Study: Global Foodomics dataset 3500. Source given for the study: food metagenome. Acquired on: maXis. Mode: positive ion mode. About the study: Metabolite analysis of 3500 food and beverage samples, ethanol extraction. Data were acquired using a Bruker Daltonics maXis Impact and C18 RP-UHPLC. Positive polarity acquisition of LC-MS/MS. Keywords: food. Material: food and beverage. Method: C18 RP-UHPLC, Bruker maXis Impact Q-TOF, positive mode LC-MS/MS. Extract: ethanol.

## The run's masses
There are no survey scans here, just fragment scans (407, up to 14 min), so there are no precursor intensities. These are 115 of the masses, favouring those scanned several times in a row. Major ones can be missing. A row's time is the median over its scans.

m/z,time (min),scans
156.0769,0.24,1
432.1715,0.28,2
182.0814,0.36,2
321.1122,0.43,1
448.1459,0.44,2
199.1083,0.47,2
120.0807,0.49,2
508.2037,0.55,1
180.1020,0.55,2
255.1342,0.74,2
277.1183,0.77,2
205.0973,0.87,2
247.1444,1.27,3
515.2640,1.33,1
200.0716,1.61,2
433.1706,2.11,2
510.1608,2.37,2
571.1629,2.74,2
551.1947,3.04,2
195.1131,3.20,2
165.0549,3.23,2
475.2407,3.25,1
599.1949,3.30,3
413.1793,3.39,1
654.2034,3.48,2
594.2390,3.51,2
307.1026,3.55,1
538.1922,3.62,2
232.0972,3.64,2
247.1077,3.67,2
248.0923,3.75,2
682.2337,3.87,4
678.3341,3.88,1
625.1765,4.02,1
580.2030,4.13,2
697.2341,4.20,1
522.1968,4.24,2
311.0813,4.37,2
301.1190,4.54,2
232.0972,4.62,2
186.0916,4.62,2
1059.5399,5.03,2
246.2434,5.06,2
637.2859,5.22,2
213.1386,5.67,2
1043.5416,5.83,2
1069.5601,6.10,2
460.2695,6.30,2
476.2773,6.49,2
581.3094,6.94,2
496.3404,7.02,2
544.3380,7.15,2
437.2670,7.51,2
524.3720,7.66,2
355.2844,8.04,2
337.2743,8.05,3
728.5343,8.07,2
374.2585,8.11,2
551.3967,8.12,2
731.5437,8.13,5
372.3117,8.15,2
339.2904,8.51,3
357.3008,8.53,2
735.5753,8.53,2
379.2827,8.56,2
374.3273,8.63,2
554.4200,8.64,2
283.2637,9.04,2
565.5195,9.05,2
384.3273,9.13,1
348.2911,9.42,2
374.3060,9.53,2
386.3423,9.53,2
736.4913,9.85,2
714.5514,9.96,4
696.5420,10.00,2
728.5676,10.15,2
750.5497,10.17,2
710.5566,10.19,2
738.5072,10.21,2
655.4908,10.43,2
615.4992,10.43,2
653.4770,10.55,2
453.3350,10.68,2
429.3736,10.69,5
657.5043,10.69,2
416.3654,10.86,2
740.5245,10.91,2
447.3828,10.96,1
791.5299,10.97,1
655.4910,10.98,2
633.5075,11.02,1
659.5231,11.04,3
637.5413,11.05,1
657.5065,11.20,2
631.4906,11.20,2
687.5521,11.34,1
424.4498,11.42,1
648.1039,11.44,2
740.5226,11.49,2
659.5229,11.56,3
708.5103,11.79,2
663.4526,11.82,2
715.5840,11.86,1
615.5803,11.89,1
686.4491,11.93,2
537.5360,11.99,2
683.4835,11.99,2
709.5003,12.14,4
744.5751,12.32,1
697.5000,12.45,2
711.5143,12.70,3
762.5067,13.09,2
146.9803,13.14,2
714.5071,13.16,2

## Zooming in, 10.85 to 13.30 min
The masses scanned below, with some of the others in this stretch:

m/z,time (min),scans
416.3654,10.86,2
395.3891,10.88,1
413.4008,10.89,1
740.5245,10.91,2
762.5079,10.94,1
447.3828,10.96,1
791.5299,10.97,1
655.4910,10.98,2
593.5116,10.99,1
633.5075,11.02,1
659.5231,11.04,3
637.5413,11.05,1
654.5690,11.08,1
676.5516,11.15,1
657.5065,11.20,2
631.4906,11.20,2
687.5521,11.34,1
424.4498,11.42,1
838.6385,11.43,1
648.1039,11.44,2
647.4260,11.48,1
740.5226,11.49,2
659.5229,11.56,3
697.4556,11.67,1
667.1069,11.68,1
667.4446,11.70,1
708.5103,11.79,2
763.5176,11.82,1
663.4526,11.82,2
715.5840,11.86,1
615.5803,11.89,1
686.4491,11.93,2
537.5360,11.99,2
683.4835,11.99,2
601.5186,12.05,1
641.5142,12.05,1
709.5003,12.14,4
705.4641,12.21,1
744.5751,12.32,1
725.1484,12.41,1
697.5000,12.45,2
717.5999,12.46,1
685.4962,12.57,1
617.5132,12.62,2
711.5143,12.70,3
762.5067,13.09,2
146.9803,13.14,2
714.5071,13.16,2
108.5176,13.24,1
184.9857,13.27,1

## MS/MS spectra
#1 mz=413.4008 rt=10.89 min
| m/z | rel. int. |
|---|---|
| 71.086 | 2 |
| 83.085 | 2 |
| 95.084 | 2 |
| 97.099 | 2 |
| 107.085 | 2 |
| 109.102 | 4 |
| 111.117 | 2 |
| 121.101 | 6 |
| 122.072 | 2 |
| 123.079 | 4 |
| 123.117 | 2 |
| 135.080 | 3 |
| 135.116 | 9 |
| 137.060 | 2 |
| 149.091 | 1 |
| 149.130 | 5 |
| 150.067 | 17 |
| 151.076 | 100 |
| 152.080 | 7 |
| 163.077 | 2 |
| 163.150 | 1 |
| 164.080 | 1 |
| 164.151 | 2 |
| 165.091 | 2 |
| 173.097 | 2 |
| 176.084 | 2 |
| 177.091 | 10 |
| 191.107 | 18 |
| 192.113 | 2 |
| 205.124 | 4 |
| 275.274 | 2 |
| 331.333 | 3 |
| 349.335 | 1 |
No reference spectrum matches. Tentative formulas, best first: C26H53O3+, score 0.30. Low-mass fragments fit 151.076 C9H11O2+, 121.101 C9H13+.

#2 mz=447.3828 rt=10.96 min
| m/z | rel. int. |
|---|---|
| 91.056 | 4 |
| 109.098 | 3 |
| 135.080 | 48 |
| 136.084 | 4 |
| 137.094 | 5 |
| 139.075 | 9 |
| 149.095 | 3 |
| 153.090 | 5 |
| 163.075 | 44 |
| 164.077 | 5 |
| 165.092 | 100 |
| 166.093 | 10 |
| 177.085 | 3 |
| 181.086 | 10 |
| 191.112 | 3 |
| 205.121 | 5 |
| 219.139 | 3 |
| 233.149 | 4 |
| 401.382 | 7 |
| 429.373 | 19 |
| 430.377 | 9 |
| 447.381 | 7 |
Likely formula C29H50O3 ([M+H]+, ion C29H51O3+). A better scan would help confirm this.
Annotated peaks:
  447.381 precursor
  429.373 C29H49O2+ (loss of H2O)
  205.121 C13H17O2+
  181.086 C10H13O3+
  165.092 C10H13O2+
  163.075 C10H11O2+
  153.090 C9H13O2+
  139.075 C8H11O2+
  135.080 C9H11O+
Candidates for C29H50O3 [M+H]+, with the chance of each:
  Tocopherylquinone, CC1=C(C)C(=O)C(CCC(C)(O)CCCC(C)CCCC(C)CCCC(C)C)=C(C)C1=O: 24%
  Cc1c(O)c(C)c2c(c1CO)OC(C)(CCCC(C)CCCC(C)CCCC(C)C)CC2: 13%
  CC1=C(C)C2(O)OC(C)(CCCC(C)CCCC(C)CCCC(C)C)CCC2=C(C)C1=O: 7%
  CC1=C(C)C2=C(CCC(C)(CCCC(C)CCCC(C)CCCC(C)C)O2)C(C)(O)C1=O: 7%
  CCCCCCCCCCCCCCCCC1(C)CCC2=C(C)C(=O)C(C)=C(C)C2(O)O1: 6%
  something else: 43%

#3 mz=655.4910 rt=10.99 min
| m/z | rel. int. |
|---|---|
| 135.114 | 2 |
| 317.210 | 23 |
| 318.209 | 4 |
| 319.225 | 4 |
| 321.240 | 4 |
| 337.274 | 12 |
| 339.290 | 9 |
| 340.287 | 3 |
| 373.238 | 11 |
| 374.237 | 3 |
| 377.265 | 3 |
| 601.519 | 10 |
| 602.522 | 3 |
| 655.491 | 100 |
Tentative composition C39H68NaO6+.

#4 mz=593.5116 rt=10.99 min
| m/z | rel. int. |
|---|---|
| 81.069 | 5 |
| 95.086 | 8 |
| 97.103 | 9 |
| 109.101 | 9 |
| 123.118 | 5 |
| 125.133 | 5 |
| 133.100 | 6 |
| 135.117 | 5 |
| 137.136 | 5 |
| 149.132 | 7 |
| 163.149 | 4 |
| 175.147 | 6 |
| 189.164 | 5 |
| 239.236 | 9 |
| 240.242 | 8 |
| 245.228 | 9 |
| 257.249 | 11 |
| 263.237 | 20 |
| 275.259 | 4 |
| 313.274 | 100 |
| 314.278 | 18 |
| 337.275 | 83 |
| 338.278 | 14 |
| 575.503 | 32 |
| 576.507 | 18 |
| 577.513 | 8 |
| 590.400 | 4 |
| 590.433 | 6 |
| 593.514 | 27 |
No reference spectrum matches. No formula scored well. Low-mass fragments fit 149.132 C11H17+, 135.117 C10H15+, 109.101 C8H13+.

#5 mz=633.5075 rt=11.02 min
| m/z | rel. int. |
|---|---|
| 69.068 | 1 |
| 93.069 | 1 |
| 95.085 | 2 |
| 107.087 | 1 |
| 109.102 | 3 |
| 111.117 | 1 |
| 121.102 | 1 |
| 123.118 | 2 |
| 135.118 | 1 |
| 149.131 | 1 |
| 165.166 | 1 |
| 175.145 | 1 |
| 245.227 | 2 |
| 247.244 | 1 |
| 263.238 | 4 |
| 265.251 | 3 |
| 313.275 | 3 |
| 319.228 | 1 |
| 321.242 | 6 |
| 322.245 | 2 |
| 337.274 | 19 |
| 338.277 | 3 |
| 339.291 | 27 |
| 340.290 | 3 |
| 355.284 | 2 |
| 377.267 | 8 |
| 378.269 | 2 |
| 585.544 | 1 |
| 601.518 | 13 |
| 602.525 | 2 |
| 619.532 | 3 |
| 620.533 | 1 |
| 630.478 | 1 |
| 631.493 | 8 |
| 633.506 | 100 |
Tentative composition C39H69O6+. A better scan would help confirm this.

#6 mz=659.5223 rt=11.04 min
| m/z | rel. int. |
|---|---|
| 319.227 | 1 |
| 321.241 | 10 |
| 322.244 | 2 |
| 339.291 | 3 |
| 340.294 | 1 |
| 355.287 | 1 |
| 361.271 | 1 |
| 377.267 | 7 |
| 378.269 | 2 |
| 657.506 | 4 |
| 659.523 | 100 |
Likely formula C39H72O6 ([M+Na]+, ion C39H72NaO6+).
Annotated peaks:
  659.523 precursor
  377.267 C21H38NaO4+
  361.271 C21H38NaO3+
  321.241 C18H34NaO3+
  319.227 C20H31O3+
Candidates for C39H72O6 [M+Na]+, with the chance of each:
  CCCCCCC(O)CC=CCCCCCCCC(=O)OCCCOC(=O)CCCCCCCC=CCC(O)CCCCCC: 11%
  CCCCCCC(O)CC=CCCCCCCCC(=O)OCC(C)OC(=O)CCCCCCCC=CCC(O)CCCCCC: 6%
  something else: 83%

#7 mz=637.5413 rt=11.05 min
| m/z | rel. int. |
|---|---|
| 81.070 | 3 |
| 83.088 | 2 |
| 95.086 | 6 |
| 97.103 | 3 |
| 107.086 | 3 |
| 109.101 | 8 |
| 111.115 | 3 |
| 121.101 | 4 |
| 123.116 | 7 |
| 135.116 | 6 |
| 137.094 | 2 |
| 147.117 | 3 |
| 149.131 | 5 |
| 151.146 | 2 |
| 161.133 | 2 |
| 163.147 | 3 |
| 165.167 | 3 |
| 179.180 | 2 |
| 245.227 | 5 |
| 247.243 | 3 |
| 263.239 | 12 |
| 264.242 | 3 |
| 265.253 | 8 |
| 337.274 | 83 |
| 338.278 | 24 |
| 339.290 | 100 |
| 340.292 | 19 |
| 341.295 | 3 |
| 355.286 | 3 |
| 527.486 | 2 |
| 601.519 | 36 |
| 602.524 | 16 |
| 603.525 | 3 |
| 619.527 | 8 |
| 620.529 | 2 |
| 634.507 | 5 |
Appears at about the same time as scan 6, and the two masses fit one molecule, C39H72O6, as [M+Na]+ there and [M+H]+ here. That would make the ion C39H73O6+.
Annotated peaks:
  619.527 C39H71O5+ (loss of H2O)
  601.519 C39H69O4+ (loss of 2 H2O)
  339.290 C21H39O3+
  337.274 C21H37O3+
  265.253 C18H33O+
  245.227 C18H29+
  121.101 C9H13+
  109.101 C8H13+
  95.086 C7H11+

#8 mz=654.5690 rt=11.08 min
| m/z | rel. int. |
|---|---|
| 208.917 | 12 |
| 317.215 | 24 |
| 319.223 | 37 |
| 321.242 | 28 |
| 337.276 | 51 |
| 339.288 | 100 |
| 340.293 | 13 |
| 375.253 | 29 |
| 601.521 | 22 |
Elutes with scan 6, and together they fit one molecule, C39H72O6, as [M+Na]+ there and [M+NH4]+ here. So this ion is probably C39H76NO6+.

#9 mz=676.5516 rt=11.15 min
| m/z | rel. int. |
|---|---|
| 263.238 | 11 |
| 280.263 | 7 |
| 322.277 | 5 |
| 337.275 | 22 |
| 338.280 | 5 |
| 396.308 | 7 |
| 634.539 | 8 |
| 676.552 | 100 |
Tentative composition C41H74NO6+. This ion alone may not settle the call.
Annotated peaks:
  676.552 precursor
  634.539 C39H72NO5+ (loss of C2H2O)
  337.275 C21H37O3+
  280.263 C18H34NO+

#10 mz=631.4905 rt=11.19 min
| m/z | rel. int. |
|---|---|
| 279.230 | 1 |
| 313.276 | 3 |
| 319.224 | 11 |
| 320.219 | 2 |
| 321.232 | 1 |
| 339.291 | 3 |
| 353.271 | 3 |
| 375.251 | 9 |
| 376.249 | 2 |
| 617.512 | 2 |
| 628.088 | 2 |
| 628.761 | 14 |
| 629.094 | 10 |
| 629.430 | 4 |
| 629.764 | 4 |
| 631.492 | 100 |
Tentative composition C37H68NaO6+.

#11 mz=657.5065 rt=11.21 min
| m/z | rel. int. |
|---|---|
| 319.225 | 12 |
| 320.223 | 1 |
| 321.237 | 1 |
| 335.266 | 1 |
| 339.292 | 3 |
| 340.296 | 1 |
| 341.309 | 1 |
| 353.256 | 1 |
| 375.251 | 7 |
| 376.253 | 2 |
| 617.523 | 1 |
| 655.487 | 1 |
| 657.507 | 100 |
Tentative composition C39H70NaO6+.
Annotated peaks:
  657.507 precursor
  375.251 C21H36NaO4+
  319.225 C18H32NaO3+

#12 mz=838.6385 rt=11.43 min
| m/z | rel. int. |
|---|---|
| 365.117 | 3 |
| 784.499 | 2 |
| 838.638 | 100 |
Composition C46H89NNaO10+; not identified further. This ion alone may not settle the call.

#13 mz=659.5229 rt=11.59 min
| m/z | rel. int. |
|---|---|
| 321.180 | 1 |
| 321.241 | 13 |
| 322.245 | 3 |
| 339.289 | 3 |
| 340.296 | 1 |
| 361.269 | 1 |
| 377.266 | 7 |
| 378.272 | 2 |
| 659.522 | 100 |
Likely formula C39H72O6 ([M+Na]+, ion C39H72NaO6+). Likely class: Glycerolipids.
Annotated peaks:
  659.522 precursor
  377.266 C21H38NaO4+
  339.289 C21H39O3+
  321.241 C20H33O3+
Candidates for C39H72O6 [M+Na]+, with the chance of each:
  CCCCCCC(O)CC=CCCCCCCCC(=O)OCCCOC(=O)CCCCCCCC=CCC(O)CCCCCC: 11%
  CCCCCCC(O)CC=CCCCCCCCC(=O)OCC(C)OC(=O)CCCCCCCC=CCC(O)CCCCCC: 6%
  something else: 83%

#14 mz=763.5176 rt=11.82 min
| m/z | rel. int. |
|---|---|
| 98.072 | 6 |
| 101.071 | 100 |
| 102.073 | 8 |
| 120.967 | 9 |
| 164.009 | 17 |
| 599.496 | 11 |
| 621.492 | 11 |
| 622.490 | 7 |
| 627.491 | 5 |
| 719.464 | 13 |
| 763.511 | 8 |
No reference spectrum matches. No formula scored well. Low-mass fragments fit 101.071 C4H9N2O+, 98.072 C4H8N3+.

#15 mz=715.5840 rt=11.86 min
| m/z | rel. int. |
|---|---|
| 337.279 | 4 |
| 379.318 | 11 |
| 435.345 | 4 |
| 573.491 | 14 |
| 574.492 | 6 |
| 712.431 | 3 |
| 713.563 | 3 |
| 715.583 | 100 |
Composition C43H80NaO6+; not identified further. A better scan would help confirm this.

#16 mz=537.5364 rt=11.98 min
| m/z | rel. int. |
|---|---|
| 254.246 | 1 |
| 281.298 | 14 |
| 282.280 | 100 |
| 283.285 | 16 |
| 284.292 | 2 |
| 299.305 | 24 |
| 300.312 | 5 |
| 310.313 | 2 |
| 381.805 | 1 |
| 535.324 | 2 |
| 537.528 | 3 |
Tentatively N-[2-(hexadecanoylamino)ethyl]hexadecanamide, CCCCCCCCCCCCCCCC(=O)NCCNC(=O)CCCCCCCCCCCCCCC or a related isomer (C34H68N2O2, [M+H]+).
Annotated peaks:
  299.305 C18H39N2O+
  282.280 C18H36NO+

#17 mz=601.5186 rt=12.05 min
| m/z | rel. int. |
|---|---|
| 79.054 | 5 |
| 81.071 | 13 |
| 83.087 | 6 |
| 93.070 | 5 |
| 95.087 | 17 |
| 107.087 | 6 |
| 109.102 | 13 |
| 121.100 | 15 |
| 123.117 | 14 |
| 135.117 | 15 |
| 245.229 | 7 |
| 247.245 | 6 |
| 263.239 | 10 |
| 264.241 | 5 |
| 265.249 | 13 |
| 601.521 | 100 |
Composition C39H69O4+; not identified further. A better scan would help confirm this.

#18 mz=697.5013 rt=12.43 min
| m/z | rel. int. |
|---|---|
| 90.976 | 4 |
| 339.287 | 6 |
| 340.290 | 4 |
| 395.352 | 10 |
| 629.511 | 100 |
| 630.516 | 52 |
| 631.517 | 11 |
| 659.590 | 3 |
Likely inorganic or metal-containing ion.

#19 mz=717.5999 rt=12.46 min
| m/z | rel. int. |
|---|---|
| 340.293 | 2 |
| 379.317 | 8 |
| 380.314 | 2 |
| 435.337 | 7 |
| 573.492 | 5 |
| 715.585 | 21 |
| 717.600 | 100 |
Composition C43H82NaO6+; not identified further. A better scan would help confirm this.

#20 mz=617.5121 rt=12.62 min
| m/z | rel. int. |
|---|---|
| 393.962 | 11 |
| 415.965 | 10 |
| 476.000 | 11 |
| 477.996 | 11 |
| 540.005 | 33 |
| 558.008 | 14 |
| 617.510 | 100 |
Likely inorganic or metal-containing ion. A better scan would help confirm this.

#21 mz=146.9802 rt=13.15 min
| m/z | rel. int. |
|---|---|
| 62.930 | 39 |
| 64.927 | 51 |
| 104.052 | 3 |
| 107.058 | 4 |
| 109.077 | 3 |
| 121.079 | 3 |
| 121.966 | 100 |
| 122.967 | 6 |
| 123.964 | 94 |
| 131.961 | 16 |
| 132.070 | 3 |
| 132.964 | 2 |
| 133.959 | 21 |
Likely inorganic or metal-containing ion.

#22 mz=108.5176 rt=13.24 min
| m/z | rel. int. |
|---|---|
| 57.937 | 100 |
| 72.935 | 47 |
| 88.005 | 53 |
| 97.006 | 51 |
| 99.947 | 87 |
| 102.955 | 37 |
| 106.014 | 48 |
Likely inorganic or metal-containing ion. A better scan would help confirm this.

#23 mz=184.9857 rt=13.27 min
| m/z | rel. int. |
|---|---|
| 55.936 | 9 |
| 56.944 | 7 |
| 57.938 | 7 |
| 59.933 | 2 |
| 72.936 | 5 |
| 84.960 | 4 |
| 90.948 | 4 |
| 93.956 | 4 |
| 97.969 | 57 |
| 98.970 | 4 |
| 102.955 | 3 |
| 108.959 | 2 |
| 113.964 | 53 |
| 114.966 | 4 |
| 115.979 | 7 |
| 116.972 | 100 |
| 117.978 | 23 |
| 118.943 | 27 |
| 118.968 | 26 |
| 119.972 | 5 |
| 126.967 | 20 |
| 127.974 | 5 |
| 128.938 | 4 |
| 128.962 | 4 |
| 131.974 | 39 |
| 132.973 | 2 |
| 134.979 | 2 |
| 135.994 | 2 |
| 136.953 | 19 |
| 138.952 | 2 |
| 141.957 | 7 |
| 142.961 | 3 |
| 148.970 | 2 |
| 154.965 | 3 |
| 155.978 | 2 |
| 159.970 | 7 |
Likely inorganic or metal-containing ion. A better scan would help confirm this.

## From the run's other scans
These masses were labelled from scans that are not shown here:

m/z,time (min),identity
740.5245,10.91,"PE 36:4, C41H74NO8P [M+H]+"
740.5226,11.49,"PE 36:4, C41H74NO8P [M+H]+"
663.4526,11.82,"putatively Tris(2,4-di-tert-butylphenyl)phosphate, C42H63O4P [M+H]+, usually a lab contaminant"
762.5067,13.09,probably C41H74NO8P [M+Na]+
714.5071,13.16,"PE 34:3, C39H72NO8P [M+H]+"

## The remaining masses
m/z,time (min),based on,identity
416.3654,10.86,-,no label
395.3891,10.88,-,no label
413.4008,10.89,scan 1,no label
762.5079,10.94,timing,probably [M+Na]+ of the molecule that gives 740.5245 (PE 36:4)
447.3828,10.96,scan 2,probably C29H50O3 [M+H]+
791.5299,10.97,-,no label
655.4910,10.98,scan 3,tentatively C39H68NaO6+
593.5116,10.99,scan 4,no label
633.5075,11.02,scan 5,tentatively C39H69O6+
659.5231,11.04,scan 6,probably C39H72O6 [M+Na]+
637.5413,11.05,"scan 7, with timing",probably [M+H]+ of the molecule that gives 659.5231 (C39H72O6)
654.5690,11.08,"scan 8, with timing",probably [M+NH4]+ of the molecule that gives 659.5231 (C39H72O6)
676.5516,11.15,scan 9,tentatively C41H74NO6+
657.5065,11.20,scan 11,tentatively C39H70NaO6+
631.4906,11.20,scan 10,tentatively C37H68NaO6+
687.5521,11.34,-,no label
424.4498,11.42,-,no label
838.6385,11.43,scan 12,probably C46H89NNaO10+
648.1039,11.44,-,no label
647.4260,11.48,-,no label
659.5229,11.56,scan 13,probably C39H72O6 [M+Na]+
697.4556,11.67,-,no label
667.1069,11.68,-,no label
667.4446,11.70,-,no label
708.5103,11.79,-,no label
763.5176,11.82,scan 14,no label
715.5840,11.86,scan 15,probably C43H80NaO6+
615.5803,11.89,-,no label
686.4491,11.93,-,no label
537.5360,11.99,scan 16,"tentatively N-[2-(hexadecanoylamino)ethyl]hexadecanamide or an isomer, C34H68N2O2 [M+H]+, usually a lab contaminant"
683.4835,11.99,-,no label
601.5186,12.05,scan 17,probably C39H69O4+
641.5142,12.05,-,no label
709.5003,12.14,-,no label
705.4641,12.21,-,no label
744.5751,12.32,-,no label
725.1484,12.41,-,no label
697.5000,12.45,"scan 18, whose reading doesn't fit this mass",no label
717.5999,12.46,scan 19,probably C43H82NaO6+
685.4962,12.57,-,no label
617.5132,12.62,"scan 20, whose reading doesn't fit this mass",no label
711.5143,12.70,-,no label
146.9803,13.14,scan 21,probably an inorganic or metal-containing ion
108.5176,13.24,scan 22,probably an inorganic or metal-containing ion
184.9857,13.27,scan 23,probably an inorganic or metal-containing ion

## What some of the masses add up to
- At 10.91 min, 2 masses probably come from one molecule, PE 36:4 (C41H74NO8P): 740.5245 [M+H]+ and 762.5079 [M+Na]+.
- At 11.04 min, 3 masses probably come from one molecule, C39H72O6: 659.5231 [M+Na]+, 637.5413 [M+H]+ and 654.5690 [M+NH4]+.